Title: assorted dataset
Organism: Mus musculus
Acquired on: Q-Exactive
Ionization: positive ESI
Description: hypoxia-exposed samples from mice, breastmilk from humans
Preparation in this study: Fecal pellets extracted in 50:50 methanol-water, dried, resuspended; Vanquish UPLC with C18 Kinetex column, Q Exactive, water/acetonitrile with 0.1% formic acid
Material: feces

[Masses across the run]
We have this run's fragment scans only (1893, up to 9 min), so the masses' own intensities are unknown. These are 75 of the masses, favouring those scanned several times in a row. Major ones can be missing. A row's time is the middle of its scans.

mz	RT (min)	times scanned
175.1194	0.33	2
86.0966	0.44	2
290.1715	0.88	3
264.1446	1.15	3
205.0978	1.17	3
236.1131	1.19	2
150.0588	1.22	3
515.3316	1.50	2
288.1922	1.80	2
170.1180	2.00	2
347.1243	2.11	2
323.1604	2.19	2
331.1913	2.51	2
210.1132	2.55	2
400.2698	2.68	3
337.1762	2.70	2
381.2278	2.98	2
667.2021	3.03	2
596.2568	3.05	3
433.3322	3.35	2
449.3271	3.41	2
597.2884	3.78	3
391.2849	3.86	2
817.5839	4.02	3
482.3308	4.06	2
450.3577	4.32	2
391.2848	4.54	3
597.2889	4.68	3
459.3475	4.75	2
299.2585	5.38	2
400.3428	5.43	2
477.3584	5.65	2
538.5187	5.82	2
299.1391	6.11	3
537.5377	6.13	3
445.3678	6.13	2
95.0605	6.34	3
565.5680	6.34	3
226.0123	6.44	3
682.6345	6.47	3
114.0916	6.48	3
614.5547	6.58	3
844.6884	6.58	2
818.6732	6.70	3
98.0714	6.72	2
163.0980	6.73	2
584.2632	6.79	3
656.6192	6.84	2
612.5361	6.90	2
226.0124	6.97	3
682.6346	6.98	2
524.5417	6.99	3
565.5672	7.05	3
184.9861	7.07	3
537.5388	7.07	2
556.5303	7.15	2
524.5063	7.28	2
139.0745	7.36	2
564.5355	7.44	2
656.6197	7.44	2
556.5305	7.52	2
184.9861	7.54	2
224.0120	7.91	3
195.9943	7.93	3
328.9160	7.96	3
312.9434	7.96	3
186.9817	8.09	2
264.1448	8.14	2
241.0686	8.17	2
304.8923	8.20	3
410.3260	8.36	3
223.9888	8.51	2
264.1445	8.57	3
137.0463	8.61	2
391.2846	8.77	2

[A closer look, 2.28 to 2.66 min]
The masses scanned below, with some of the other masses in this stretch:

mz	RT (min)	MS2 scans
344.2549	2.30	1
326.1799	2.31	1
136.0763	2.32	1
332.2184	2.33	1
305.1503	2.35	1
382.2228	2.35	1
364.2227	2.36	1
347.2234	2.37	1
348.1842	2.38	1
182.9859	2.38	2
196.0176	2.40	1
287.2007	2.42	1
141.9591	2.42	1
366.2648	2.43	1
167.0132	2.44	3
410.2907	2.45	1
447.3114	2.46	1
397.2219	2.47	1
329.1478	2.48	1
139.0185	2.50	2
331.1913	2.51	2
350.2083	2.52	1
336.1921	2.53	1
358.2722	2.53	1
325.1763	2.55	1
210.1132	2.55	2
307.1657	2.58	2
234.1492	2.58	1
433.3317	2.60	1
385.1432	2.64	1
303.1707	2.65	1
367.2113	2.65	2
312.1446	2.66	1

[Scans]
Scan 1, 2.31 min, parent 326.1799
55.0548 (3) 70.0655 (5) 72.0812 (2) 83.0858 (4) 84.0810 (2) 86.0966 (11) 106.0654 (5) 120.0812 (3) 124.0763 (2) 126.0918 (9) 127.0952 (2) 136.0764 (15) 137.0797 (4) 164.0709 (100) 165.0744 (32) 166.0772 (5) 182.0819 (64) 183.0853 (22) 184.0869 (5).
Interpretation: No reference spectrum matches. Tentative formulas, best first: C17H28NO3S+, score 0.11. Small ions: 136.0764 C8H10NO+, 126.0918 C7H12NO+, 86.0966 C5H12N+.

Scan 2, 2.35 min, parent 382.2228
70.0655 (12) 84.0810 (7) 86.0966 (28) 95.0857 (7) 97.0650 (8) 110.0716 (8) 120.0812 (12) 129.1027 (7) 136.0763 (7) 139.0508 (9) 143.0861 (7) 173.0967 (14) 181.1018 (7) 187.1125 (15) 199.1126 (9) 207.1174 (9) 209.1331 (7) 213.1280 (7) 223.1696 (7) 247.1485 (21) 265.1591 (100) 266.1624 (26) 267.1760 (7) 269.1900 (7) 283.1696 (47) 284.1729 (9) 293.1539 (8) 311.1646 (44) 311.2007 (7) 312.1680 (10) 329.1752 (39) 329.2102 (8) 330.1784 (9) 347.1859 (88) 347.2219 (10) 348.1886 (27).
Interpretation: Composition C20H32NO6+; not identified further. Estimated probability 0.91.
Peaks:
- 347.1859 C20H27O5+ (loss of H2O + NH3)
- 329.1752 C20H25O4+ (loss of 2 H2O + NH3)
- 311.1646 C20H23O3+
- 293.1539 C20H21O2+
- 283.1696 C19H23O2+
- 269.1900 C19H25O+
- 267.1760 C19H23O+
- 265.1591 C19H21O+
- 247.1485 C19H19+
- 223.1696 C14H23O2+
- 209.1331 C16H17+
- 207.1174 C16H15+
- 199.1126 C14H15O+
- 187.1125 C13H15O+
- 181.1018 C14H13+
- 173.0967 C12H13O+
- 143.0861 C11H11+
- 97.0650 C6H9O+
- 95.0857 C7H11+

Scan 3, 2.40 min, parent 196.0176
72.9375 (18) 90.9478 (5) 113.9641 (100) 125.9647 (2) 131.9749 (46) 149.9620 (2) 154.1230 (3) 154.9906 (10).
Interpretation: Reads as inorganic or metal-containing ion. Estimated probability 0.80.

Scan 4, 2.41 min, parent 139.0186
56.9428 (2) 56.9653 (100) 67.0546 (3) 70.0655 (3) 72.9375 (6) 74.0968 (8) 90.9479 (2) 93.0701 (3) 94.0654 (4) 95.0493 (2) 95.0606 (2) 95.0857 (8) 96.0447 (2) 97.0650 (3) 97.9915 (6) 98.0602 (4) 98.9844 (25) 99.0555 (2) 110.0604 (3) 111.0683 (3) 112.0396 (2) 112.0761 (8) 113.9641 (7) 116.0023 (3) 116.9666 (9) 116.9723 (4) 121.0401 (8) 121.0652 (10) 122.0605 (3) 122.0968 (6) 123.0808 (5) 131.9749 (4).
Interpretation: Reads as inorganic or metal-containing ion. This scan alone may not settle the call. Estimated probability 0.75.

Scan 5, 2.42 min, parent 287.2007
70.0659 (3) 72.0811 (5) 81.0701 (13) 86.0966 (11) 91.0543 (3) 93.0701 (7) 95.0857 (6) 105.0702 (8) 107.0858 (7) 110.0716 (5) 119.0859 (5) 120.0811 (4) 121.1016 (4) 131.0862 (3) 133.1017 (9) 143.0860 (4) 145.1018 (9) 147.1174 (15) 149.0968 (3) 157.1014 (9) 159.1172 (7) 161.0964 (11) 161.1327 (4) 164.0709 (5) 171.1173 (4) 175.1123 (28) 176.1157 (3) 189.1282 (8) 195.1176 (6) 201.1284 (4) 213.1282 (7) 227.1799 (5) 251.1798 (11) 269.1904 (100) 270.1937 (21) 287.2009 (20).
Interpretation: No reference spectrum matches. No formula scored well. Mass differences fit H2O to 269.1904, 2 H2O to 251.1798. Small ions: 159.1172 C12H15+, 157.1014 C12H13+, 147.1174 C11H15+, 145.1018 C11H13+, 133.1017 C10H13+, 119.0859 C9H11+, 110.0716 C5H8N3+, 107.0858 C8H11+, 105.0702 C8H9+, 95.0857 C7H11+, 93.0701 C7H9+, 86.0966 C5H12N+, 81.0701 C6H9+, 72.0811 C4H10N+.

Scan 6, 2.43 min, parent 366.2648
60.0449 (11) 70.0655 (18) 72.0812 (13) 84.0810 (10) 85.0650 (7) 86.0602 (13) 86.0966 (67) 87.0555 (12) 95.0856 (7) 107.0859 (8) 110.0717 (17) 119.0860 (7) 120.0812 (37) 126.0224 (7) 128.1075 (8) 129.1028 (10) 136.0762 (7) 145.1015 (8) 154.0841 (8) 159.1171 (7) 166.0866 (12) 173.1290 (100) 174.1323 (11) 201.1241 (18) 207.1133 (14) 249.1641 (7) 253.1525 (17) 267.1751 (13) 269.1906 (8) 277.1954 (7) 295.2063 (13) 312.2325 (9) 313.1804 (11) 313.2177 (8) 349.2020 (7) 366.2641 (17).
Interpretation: Tentative composition C21H36NO4+.

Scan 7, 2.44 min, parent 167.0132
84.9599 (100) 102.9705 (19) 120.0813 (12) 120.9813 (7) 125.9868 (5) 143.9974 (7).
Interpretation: Probably not a sample metabolite as such: calcium adduct ion, CaC5H7N2O2+. Estimated probability 0.86.

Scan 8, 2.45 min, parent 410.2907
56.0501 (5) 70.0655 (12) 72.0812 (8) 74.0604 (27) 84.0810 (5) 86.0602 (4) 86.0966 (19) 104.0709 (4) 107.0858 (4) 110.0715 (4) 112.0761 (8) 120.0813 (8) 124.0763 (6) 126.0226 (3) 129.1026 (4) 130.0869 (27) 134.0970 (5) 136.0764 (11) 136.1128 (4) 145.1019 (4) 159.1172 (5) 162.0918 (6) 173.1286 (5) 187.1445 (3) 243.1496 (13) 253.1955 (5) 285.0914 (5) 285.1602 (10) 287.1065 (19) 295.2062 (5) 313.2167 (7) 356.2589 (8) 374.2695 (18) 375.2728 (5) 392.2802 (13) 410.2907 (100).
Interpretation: C23H40NO5+; most likely C23H39NO5 as [M+H]+. No structure assigned. Estimated probability 0.92.
Peaks:
- 410.2907 precursor
- 392.2802 C23H38NO4+ (loss of H2O)
- 374.2695 C23H36NO3+ (loss of 2 H2O)
- 356.2589 C23H34NO2+ (loss of 3 H2O)
- 313.2167 C21H29O2+
- 295.2062 C21H27O+
- 162.0918 C10H12NO+
- 159.1172 C12H15+
- 145.1019 C11H13+
- 136.1128 C9H14N+
- 136.0764 C8H10NO+
- 134.0970 C9H12N+
- 130.0869 C6H12NO2+
- 124.0763 C7H10NO+
- 120.0813 C8H10N+
- 112.0761 C6H10NO+
- 107.0858 C8H11+
- 104.0709 C4H10NO2+
- 86.0966 C5H12N+
- 86.0602 C4H8NO+
- 84.0810 C5H10N+
- 74.0604 C3H8NO+
- 72.0812 C4H10N+
- 70.0655 C4H8N+
- 56.0501 C3H6N+

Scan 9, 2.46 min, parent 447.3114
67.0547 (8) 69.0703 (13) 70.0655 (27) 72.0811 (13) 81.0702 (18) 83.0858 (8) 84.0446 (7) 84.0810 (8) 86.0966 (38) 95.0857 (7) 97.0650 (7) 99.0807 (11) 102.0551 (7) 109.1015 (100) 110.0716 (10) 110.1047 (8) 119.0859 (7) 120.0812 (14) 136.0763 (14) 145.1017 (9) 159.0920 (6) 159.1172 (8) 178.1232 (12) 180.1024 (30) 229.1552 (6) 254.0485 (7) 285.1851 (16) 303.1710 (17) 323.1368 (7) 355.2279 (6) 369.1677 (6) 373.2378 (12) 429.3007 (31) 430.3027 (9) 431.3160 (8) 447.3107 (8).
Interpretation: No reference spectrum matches. No formula scored well. Mass differences fit H2O to 429.3007. Small ions: 159.1172 C12H15+, 159.0920 C10H11N2+, 145.1017 C11H13+, 136.0763 C8H10NO+, 120.0812 C8H10N+, 119.0859 C9H11+, 110.0716 C5H8N3+, 109.1015 C8H13+, 102.0551 C4H8NO2+, 99.0807 C6H11O+, 97.0650 C6H9O+, 95.0857 C7H11+, 86.0966 C5H12N+, 84.0810 C5H10N+, 84.0446 C4H6NO+, 83.0858 C6H11+, 81.0702 C6H9+, 72.0811 C4H10N+, 70.0655 C4H8N+, 69.0703 C5H9+, 67.0547 C5H7+. Often a marker: 86.0966 (leucine or isoleucine immonium), 70.0655 (proline immonium); isomers are possible.

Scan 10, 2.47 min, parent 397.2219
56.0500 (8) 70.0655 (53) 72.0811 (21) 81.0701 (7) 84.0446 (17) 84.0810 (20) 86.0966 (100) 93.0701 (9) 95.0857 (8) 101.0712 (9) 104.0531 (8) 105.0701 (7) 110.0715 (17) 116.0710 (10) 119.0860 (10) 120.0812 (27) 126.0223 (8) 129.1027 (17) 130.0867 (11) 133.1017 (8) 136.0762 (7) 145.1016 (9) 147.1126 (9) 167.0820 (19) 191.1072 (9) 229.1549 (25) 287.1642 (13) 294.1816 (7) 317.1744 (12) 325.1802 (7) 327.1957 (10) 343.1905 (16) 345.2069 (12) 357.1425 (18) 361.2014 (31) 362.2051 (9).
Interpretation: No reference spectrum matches. No formula scored well. Mass differences fit 2 H2O to 361.2014, 3 H2O to 343.1905. Small ions: 167.0820 C8H11N2O2+, 147.1126 C6H15N2O2+, 145.1016 C11H13+, 136.0762 C8H10NO+, 133.1017 C10H13+, 130.0867 C6H12NO2+, 129.1027 C6H13N2O+, 120.0812 C8H10N+, 119.0860 C9H11+, 116.0710 C5H10NO2+, 110.0715 C5H8N3+, 105.0701 C8H9+, 101.0712 C4H9N2O+, 95.0857 C7H11+, 93.0701 C7H9+, 86.0966 C5H12N+, 84.0810 C5H10N+, 84.0446 C4H6NO+, 81.0701 C6H9+, 72.0811 C4H10N+, 70.0655 C4H8N+, 56.0500 C3H6N+. Often a marker: 120.0812 (phenylalanine immonium), 110.0715 (histidine immonium), 86.0966 (leucine or isoleucine immonium); isomers are possible.

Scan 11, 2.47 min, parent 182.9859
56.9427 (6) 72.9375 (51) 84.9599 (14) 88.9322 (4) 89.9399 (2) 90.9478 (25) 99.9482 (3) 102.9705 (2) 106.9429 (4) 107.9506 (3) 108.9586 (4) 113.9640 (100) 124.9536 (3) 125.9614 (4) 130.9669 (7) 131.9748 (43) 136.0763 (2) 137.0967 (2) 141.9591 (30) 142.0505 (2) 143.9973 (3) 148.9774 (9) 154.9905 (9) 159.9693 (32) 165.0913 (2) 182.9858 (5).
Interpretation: Reads as inorganic or metal-containing ion. Estimated probability 0.80.

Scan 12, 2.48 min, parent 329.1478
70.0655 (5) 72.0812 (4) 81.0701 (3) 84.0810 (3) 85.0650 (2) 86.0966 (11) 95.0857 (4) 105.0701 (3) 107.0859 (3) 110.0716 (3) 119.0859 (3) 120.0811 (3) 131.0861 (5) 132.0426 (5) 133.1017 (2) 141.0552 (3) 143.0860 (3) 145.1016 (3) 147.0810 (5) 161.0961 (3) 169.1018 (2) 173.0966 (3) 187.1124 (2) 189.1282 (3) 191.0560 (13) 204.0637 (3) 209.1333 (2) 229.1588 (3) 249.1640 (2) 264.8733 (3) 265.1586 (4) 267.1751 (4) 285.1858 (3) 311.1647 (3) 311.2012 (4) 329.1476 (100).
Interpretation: Composition C16H22N2NaO4+; not identified further. Another ion of the same compound would help confirm this. Estimated probability 0.97.
Peaks:
- 329.1476 precursor
- 204.0637 C9H11NNaO3+
- 191.0560 C8H10NNaO3+•
- 189.1282 C13H17O+
- 187.1124 C13H15O+
- 173.0966 C12H13O+
- 169.1018 C13H13+
- 161.0961 C11H13O+
- 147.0810 C10H11O+
- 145.1016 C11H13+
- 143.0860 C11H11+
- 141.0552 C7H9O3+
- 133.1017 C10H13+
- 132.0426 C6H7NNaO+
- 131.0861 C10H11+
- 120.0811 C8H10N+
- 119.0859 C9H11+
- 107.0859 C8H11+
- 105.0701 C8H9+
- 95.0857 C7H11+
- 86.0966 C5H12N+
- 85.0650 C5H9O+
- 84.0810 C5H10N+
- 81.0701 C6H9+
- 72.0812 C4H10N+
- 70.0655 C4H8N+

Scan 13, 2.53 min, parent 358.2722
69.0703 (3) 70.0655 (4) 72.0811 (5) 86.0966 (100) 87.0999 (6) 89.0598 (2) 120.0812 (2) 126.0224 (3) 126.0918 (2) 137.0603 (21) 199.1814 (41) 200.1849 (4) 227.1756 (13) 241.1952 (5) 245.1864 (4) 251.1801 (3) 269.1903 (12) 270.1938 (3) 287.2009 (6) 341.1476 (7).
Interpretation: C18H36N3O4+; most likely C18H35N3O4 as [M+H]+. No structure assigned. Estimated probability 0.94.
Candidates for C18H35N3O4 [M+H]+, with the chance of each:
- Leu-leu-leu, CC(C)CC(N)C(=O)NC(CC(C)C)C(=O)NC(CC(C)C)C(=O)O: 0.15
- Ile-Ile-Ile, CCC(C)C(N)C(=O)NC(C(=O)NC(C(=O)O)C(C)CC)C(C)CC: 0.04
- not listed: 0.81
Peaks:
- 245.1864 C12H25N2O3+
- 227.1756 C12H23N2O2+
- 199.1814 C11H23N2O+
- 137.0603 C8H9O2+
- 86.0966 C5H12N+
- 72.0811 C4H10N+

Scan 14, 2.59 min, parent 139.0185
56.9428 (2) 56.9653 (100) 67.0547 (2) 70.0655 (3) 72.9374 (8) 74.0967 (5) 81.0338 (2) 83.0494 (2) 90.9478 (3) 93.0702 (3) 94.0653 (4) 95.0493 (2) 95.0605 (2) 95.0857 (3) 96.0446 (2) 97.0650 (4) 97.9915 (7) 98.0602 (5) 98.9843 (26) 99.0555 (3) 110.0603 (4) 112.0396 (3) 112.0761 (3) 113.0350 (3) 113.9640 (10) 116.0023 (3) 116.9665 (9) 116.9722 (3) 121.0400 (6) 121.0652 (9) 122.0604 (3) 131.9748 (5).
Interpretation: Reads as inorganic or metal-containing ion. This scan alone may not settle the call. Estimated probability 0.78.

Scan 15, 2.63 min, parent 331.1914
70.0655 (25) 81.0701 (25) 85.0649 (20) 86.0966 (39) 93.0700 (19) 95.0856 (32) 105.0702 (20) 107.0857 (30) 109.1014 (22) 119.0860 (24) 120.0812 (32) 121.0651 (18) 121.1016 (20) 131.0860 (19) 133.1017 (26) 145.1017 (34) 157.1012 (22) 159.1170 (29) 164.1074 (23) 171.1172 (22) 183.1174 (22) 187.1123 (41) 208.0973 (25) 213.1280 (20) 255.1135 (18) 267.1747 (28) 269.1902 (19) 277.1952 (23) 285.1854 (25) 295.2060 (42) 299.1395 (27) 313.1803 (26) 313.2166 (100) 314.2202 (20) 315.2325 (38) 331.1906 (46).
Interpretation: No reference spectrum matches. No formula scored well. Mass differences fit H2O to 313.1803, CH2O2 to 285.1854, CH2O2 + H2O to 267.1747. Small ions: 171.1172 C13H15+, 164.1074 C10H14NO+, 159.1170 C12H15+, 157.1012 C12H13+, 145.1017 C11H13+, 133.1017 C10H13+, 131.0860 C10H11+, 121.1016 C9H13+, 121.0651 C8H9O+, 120.0812 C8H10N+, 119.0860 C9H11+, 109.1014 C8H13+, 107.0857 C8H11+, 105.0702 C8H9+, 95.0856 C7H11+, 93.0700 C7H9+, 86.0966 C5H12N+, 85.0649 C5H9O+, 81.0701 C6H9+, 70.0655 C4H8N+. Often a marker: 120.0812 (phenylalanine immonium), 86.0966 (leucine or isoleucine immonium), 70.0655 (proline immonium); isomers are possible.

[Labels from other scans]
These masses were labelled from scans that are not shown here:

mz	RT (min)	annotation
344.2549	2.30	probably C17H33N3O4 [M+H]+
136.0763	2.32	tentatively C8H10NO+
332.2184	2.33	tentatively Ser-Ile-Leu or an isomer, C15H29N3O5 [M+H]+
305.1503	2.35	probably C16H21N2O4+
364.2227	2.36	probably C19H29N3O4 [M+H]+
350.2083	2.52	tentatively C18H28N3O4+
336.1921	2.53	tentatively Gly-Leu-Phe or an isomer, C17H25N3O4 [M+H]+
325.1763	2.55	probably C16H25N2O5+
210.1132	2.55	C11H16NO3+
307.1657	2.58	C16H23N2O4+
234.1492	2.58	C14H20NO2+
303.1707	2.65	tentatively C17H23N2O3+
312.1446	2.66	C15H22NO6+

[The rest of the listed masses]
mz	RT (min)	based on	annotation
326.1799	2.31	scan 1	not assigned
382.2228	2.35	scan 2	C20H32NO6+
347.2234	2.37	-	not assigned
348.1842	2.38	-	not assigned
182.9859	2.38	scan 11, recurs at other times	probably an inorganic or metal-containing ion (perhaps background, or a peak's tail)
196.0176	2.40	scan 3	probably an inorganic or metal-containing ion
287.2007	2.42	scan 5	not assigned
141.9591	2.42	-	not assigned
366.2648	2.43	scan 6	tentatively C21H36NO4+
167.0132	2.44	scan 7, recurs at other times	probably a calcium adduct ion (perhaps background, or a peak's tail)
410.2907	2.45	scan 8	probably C23H39NO5 [M+H]+
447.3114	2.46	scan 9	not assigned
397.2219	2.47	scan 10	not assigned
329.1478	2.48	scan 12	probably C16H22N2NaO4+
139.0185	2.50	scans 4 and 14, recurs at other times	probably an inorganic or metal-containing ion (perhaps background, or a peak's tail)
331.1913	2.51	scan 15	not assigned
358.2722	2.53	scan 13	probably C18H35N3O4 [M+H]+
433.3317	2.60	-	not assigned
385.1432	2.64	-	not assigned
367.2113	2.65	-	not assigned